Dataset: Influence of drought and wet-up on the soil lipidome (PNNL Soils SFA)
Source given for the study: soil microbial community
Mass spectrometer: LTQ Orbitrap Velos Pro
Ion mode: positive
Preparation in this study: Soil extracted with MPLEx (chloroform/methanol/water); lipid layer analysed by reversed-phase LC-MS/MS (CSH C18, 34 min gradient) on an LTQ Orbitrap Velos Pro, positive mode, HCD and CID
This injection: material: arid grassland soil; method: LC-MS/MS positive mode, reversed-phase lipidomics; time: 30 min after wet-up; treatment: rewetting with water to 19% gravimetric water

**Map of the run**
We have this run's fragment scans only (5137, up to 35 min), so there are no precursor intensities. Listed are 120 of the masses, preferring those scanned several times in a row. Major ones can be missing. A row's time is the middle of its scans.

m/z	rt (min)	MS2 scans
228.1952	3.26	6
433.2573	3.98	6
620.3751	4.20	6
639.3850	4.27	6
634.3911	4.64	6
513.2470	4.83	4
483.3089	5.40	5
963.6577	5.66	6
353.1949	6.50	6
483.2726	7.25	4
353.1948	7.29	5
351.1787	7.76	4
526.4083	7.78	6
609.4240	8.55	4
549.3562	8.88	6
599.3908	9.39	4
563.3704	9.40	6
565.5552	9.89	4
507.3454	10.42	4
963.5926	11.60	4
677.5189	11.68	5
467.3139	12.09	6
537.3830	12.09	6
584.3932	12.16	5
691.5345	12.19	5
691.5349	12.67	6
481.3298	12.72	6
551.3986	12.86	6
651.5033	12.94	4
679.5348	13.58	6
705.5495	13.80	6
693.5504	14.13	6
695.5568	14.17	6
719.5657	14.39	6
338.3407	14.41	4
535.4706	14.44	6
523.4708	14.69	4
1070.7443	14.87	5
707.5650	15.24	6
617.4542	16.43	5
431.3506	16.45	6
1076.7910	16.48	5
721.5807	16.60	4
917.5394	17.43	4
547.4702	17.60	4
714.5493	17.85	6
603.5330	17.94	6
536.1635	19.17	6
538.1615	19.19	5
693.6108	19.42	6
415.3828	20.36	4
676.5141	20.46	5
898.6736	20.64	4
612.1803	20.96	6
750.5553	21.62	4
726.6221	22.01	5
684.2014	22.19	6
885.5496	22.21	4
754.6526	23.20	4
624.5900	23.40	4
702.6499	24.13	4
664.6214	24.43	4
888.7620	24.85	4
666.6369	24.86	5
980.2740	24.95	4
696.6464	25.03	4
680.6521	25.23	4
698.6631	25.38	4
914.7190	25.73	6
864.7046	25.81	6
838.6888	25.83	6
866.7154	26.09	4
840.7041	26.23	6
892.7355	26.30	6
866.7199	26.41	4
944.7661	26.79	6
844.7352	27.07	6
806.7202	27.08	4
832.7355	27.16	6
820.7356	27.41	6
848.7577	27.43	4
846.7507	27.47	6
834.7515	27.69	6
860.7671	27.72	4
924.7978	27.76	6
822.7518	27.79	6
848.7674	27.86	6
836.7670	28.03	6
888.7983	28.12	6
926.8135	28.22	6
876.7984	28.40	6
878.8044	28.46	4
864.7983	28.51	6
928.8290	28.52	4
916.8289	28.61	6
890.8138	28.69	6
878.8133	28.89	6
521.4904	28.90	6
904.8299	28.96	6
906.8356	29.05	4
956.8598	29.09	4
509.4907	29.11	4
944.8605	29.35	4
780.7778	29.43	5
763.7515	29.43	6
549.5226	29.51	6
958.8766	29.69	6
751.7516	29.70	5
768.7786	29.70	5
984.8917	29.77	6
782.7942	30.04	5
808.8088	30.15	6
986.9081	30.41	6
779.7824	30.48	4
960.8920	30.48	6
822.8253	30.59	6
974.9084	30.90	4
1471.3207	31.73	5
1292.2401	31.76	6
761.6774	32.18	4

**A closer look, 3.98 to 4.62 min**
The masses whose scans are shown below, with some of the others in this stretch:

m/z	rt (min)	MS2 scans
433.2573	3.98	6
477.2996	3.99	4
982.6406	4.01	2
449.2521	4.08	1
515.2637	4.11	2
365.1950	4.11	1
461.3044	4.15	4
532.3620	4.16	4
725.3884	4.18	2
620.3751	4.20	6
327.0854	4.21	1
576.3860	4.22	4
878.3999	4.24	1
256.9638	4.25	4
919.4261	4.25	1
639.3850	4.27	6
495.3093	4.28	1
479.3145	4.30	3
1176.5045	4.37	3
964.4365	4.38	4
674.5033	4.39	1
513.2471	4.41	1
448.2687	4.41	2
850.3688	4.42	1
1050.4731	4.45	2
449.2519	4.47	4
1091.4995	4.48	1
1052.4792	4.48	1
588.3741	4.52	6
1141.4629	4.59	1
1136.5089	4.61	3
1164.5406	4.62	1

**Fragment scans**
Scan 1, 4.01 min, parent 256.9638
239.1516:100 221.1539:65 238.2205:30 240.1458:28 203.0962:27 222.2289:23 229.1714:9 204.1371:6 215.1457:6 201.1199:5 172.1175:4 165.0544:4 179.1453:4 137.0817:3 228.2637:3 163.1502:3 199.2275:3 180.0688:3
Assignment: Likely inorganic or metal-containing ion. A better scan would help confirm this.

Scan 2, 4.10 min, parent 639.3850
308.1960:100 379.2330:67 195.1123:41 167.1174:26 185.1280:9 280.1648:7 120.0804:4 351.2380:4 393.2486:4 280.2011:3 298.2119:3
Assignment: Tentative composition C34H51N6O6+. Class: Carboxylic acids and derivatives.
Assigned peaks: 379.2330 C19H31N4O4+; 308.1960 C16H26N3O3+; 280.1648 C14H22N3O3+; 195.1123 C10H15N2O2+; 185.1280 C9H17N2O2+; 167.1174 C9H15N2O+; 120.0804 C8H10N+

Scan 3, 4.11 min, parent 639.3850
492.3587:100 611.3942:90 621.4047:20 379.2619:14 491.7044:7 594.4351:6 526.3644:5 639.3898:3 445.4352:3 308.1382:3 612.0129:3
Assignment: Tentative composition C34H51N6O6+. A better scan would help confirm this.
Assigned peaks: 639.3898 C34H51N6O6+ (precursor); 526.3644 C31H48N3O4+ loss of C3H3N3O2; 379.2619 C26H35O2+

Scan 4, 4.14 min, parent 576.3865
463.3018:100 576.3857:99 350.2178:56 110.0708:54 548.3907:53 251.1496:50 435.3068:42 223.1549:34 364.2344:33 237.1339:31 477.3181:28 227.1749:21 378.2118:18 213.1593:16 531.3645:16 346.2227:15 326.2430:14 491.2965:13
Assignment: Ion C29H50N7O5+, likely [M+H]+ of C29H49N7O5; structure open. Class: Carboxylic acids and derivatives.
Assigned peaks: 576.3857 C29H50N7O5+ (precursor); 548.3907 C28H50N7O4+ loss of CO; 531.3645 C28H47N6O4+ loss of CH3NO; 491.2965 C24H39N6O5+ loss of C5H11N; 477.3181 C24H41N6O4+ loss of C5H9NO; 463.3018 C23H39N6O4+ loss of C6H11NO; 378.2118 C18H28N5O4+ loss of C11H22N2O; 350.2178 C17H28N5O3+; 346.2227 C18H28N5O2+; 326.2430 C17H32N3O3+; 251.1496 C12H19N4O2+; 237.1339 C11H17N4O2+; 227.1749 C12H23N2O2+; 223.1549 C11H19N4O+; 213.1593 C11H21N2O2+; 110.0708 C5H8N3+

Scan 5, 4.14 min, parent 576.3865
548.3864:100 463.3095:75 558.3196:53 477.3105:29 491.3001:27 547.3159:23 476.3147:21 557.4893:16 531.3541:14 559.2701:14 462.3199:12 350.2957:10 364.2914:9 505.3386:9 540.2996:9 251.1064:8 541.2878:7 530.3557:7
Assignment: Tentative composition C29H50N7O5+. A better scan would help confirm this.

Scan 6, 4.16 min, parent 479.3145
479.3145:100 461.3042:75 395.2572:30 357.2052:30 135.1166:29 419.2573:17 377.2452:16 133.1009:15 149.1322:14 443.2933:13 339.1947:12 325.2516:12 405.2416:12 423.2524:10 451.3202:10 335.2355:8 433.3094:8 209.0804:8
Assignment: Ion formula C31H43O4+; adduct and structure open. This ion alone may not settle the call.
Assigned peaks: 479.3145 C31H43O4+ (precursor); 461.3042 C31H41O3+ loss of H2O; 451.3202 C30H43O3+ loss of CO; 443.2933 C31H39O2+ loss of 2 H2O; 433.3094 C30H41O2+ loss of CH2O2; 423.2524 C27H35O4+ loss of C4H8; 419.2573 C28H35O3+ loss of C3H8O; 405.2416 C27H33O3+ loss of C4H10O; 395.2572 C26H35O3+ loss of C5H8O; 377.2452 C26H33O2+ loss of C5H10O2; 357.2052 C22H29O4+ loss of C9H14; 339.1947 C22H27O3+ loss of C9H16O; 335.2355 C24H31O+ loss of C7H12O3; 325.2516 C23H33O+ loss of C8H10O3; 209.0804 C11H13O4+; 149.1322 C11H17+; 135.1166 C10H15+; 133.1009 C10H13+

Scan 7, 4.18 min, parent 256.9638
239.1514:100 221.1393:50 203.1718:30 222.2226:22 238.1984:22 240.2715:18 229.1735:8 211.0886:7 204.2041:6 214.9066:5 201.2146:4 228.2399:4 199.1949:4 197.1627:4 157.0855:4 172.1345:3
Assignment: Likely inorganic or metal-containing ion. A better scan would help confirm this.

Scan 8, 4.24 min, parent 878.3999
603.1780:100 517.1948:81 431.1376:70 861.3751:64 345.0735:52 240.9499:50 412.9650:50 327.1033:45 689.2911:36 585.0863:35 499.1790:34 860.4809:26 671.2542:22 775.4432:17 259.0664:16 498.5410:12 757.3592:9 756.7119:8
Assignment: Tentative composition C40H64NO20+. This ion alone may not settle the call.
Assigned peaks: 861.3751 C40H61O20+ loss of NH3; 757.3592 C37H57O16+ loss of C3H7NO4; 671.2542 C31H43O16+; 603.1780 C25H33NO16+•; 499.1790 C23H31O12+; 431.1376 C15H27O14+; 345.0735 C21H13O5+; 327.1033 C25H13N+•; 259.0664 C7H15O10+

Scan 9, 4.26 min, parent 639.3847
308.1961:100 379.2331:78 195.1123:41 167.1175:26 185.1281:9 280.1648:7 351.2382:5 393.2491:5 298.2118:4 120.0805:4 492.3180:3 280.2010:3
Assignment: Tentative composition C34H51N6O6+.
Assigned peaks: 393.2491 C20H33N4O4+; 379.2331 C19H31N4O4+; 351.2382 C18H31N4O3+; 308.1961 C16H26N3O3+; 280.1648 C14H22N3O3+; 195.1123 C10H15N2O2+; 185.1281 C9H17N2O2+; 167.1175 C9H15N2O+

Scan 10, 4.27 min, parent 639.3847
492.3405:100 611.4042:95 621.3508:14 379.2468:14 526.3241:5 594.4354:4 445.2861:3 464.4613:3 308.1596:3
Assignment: Tentative composition C34H51N6O6+. A better scan would help confirm this.
Assigned peaks: 621.3508 C34H47N5O6+•; 526.3241 C30H44N3O5+ loss of C4H7N3O; 492.3405 C27H46N3O5+ loss of C7H5N3O

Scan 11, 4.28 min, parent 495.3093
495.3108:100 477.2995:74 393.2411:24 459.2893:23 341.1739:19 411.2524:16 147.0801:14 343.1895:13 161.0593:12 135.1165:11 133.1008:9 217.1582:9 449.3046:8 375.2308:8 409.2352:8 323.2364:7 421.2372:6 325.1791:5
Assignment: Precursor ion composition C31H43O5+; no structure assigned.
Assigned peaks: 495.3108 C31H43O5+ (precursor); 477.2995 C31H41O4+ loss of H2O; 459.2893 C31H39O3+ loss of 2 H2O; 449.3046 C30H41O3+ loss of CH2O2; 421.2372 C27H33O4+ loss of C4H10O; 411.2524 C26H35O4+ loss of C5H8O; 409.2352 C26H33O4+ loss of C5H10O; 393.2411 C26H33O3+ loss of C5H10O2; 375.2308 C26H31O2+ loss of C5H12O3; 343.1895 C21H27O4+ loss of C10H16O; 341.1739 C21H25O4+ loss of C10H18O; 325.1791 C21H25O3+ loss of C10H18O2; 323.2364 C23H31O+ loss of C8H12O4; 217.1582 C15H21O+; 161.0593 C10H9O2+; 147.0801 C10H11O+; 135.1165 C10H15+; 133.1008 C10H13+

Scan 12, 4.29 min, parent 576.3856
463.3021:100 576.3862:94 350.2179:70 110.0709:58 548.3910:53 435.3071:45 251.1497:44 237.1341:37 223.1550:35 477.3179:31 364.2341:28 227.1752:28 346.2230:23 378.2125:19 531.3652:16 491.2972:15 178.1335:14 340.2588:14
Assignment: Ion C29H50N7O5+, likely [M+H]+ of C29H49N7O5; structure open.
Assigned peaks: 576.3862 C29H50N7O5+ (precursor); 548.3910 C28H50N7O4+ loss of CO; 531.3652 C28H47N6O4+ loss of CH3NO; 491.2972 C24H39N6O5+ loss of C5H11N; 477.3179 C24H41N6O4+ loss of C5H9NO; 463.3021 C23H39N6O4+ loss of C6H11NO; 378.2125 C18H28N5O4+ loss of C11H22N2O; 364.2341 C18H30N5O3+; 350.2179 C17H28N5O3+; 346.2230 C18H28N5O2+; 340.2588 C18H34N3O3+; 251.1497 C12H19N4O2+; 237.1341 C11H17N4O2+; 227.1752 C12H23N2O2+; 223.1550 C11H19N4O+; 178.1335 C10H16N3+; 110.0709 C5H8N3+

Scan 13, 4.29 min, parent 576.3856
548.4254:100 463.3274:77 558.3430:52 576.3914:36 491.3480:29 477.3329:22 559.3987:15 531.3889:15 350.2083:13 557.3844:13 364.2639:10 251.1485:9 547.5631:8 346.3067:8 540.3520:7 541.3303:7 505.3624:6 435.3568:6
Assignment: Tentative composition C29H50N7O5+. A better scan would help confirm this.

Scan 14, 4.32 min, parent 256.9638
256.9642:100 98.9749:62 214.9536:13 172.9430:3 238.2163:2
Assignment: Likely inorganic or metal-containing ion.

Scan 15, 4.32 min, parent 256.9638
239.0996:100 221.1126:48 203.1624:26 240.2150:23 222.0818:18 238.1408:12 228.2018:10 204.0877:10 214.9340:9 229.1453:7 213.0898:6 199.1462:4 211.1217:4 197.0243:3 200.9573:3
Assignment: Likely inorganic or metal-containing ion. A better scan would help confirm this.

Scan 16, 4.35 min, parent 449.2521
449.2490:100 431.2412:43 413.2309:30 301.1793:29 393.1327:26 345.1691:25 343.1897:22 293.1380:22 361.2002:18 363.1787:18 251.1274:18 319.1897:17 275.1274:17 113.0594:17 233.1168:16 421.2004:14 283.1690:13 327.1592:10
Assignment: Mass differences fit H2O to 431.2412, 2 H2O to 413.2309. Candidate ion formulas, none certain: C25H37O7+, score 0.85; C26H33N4O3+, score 0.12. The first would be C25H36O7 as [M+H]+. Under C25H37O7+: peaks explained: 431.2412 C25H35O6+, 413.2309 C25H33O5+, 363.1787 C20H27O6+, 361.2002 C21H29O5+, 345.1691 C20H25O5+, 343.1897 C21H27O4+, 319.1897 C19H27O4+, 301.1793 C19H25O3+, 293.1380 C16H21O5+, 283.1690 C19H23O2+, 275.1274 C16H19O4+, 251.1274 C14H19O4+, 233.1168 C14H17O3+, 113.0594 C6H9O2+. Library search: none.

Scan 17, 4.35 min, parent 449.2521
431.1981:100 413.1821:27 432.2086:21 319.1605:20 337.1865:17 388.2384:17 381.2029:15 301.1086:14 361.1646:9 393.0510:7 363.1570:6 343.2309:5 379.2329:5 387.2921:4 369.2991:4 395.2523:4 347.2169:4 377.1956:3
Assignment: Ion formula C25H37O7+; adduct and structure open. A better scan would help confirm this. Some main peaks are unassigned, so the spectrum may be mixed.

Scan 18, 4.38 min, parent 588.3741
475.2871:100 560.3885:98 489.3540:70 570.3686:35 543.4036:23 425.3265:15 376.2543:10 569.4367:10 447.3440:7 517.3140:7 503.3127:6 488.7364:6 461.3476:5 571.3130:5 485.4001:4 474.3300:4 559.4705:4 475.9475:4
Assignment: Tentative composition C31H50N5O6+. A better scan would help confirm this.

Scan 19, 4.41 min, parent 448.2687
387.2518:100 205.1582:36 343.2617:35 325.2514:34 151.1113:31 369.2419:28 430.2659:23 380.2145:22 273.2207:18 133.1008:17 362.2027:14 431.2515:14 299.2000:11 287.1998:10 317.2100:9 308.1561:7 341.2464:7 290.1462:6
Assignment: Fragments with one fitting formula: 151.1113 C10H15O+, 133.1008 C10H13+. Candidate ion formulas, none certain: C25H38NO6+, score 0.28. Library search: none.

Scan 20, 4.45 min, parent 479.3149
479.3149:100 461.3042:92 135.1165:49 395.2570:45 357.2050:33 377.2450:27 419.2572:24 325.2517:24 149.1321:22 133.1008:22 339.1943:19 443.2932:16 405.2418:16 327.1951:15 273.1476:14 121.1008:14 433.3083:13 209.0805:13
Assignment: Tentative composition C31H43O4+. This ion alone may not settle the call.
Assigned peaks: 479.3149 C31H43O4+ (precursor); 461.3042 C31H41O3+ loss of H2O; 443.2932 C31H39O2+ loss of 2 H2O; 433.3083 C30H41O2+ loss of CH2O2; 419.2572 C28H35O3+ loss of C3H8O; 405.2418 C27H33O3+ loss of C4H10O; 395.2570 C26H35O3+ loss of C5H8O; 377.2450 C26H33O2+ loss of C5H10O2; 357.2050 C22H29O4+ loss of C9H14; 339.1943 C22H27O3+ loss of C9H16O; 327.1951 C21H27O3+ loss of C10H16O; 325.2517 C23H33O+ loss of C8H10O3; 273.1476 C17H21O3+; 209.0805 C11H13O4+; 149.1321 C11H17+; 135.1165 C10H15+; 133.1008 C10H13+; 121.1008 C9H13+

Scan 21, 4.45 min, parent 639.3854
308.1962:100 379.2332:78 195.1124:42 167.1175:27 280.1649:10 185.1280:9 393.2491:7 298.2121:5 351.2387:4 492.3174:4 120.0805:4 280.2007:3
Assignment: Tentative composition C34H51N6O6+.
Assigned peaks: 492.3174 C25H42N5O5+ loss of C9H9NO; 393.2491 C20H33N4O4+; 379.2332 C19H31N4O4+; 351.2387 C18H31N4O3+; 308.1962 C16H26N3O3+; 298.2121 C15H28N3O3+; 280.1649 C14H22N3O3+; 195.1124 C10H15N2O2+; 185.1280 C9H17N2O2+; 167.1175 C9H15N2O+

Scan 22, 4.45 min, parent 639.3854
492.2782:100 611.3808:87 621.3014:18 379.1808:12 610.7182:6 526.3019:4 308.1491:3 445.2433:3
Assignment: Tentative composition C34H51N6O6+. A better scan would help confirm this.

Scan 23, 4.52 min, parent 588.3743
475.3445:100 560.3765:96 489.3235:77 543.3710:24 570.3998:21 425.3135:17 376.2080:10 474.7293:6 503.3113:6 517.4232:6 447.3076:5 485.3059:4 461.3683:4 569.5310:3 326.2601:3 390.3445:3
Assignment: Tentative composition C31H50N5O6+. A better scan would help confirm this.

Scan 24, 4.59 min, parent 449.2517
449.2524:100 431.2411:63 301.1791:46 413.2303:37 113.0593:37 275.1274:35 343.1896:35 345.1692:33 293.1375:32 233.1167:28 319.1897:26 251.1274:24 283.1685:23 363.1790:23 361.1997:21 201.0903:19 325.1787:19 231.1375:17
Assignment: Ion C25H37O7+, likely [M+H]+ of C25H36O7; structure open.
Assigned peaks: 449.2524 C25H37O7+ (precursor); 431.2411 C25H35O6+ loss of H2O; 413.2303 C25H33O5+ loss of 2 H2O; 363.1790 C20H27O6+ loss of C5H10O; 361.1997 C21H29O5+ loss of C4H8O2; 345.1692 C20H25O5+ loss of C5H12O2; 343.1896 C21H27O4+ loss of C4H10O3; 319.1897 C19H27O4+ loss of C6H10O3; 301.1791 C19H25O3+ loss of C6H12O4; 293.1375 C16H21O5+ loss of C9H16O2; 283.1685 C19H23O2+ loss of C6H14O5; 275.1274 C16H19O4+ loss of C9H18O3; 251.1274 C14H19O4+ loss of C11H18O3; 233.1167 C14H17O3+; 231.1375 C15H19O2+; 201.0903 C13H13O2+; 113.0593 C6H9O2+

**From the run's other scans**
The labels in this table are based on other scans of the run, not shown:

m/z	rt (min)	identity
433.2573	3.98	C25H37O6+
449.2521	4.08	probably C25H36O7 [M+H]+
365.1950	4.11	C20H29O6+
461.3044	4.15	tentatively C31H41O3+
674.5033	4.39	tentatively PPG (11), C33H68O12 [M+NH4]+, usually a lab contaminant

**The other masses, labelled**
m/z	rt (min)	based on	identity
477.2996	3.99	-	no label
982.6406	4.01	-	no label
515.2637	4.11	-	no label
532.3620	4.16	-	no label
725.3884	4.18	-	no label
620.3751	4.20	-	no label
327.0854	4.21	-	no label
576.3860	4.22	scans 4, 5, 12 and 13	probably C29H49N7O5 [M+H]+
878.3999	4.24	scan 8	tentatively C40H64NO20+
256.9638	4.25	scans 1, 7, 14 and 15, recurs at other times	probably an inorganic or metal-containing ion (perhaps background, or a peak's tail)
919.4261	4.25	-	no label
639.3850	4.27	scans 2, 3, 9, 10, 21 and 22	tentatively C34H51N6O6+
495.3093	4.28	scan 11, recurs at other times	C31H43O5+ (perhaps background, or a peak's tail)
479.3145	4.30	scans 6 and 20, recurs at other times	probably C31H43O4+ (perhaps background, or a peak's tail)
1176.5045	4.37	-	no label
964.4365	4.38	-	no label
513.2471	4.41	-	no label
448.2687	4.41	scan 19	no label
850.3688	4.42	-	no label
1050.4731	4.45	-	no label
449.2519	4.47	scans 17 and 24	probably C25H36O7 [M+H]+
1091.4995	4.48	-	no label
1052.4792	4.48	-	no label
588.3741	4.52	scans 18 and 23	tentatively C31H50N5O6+
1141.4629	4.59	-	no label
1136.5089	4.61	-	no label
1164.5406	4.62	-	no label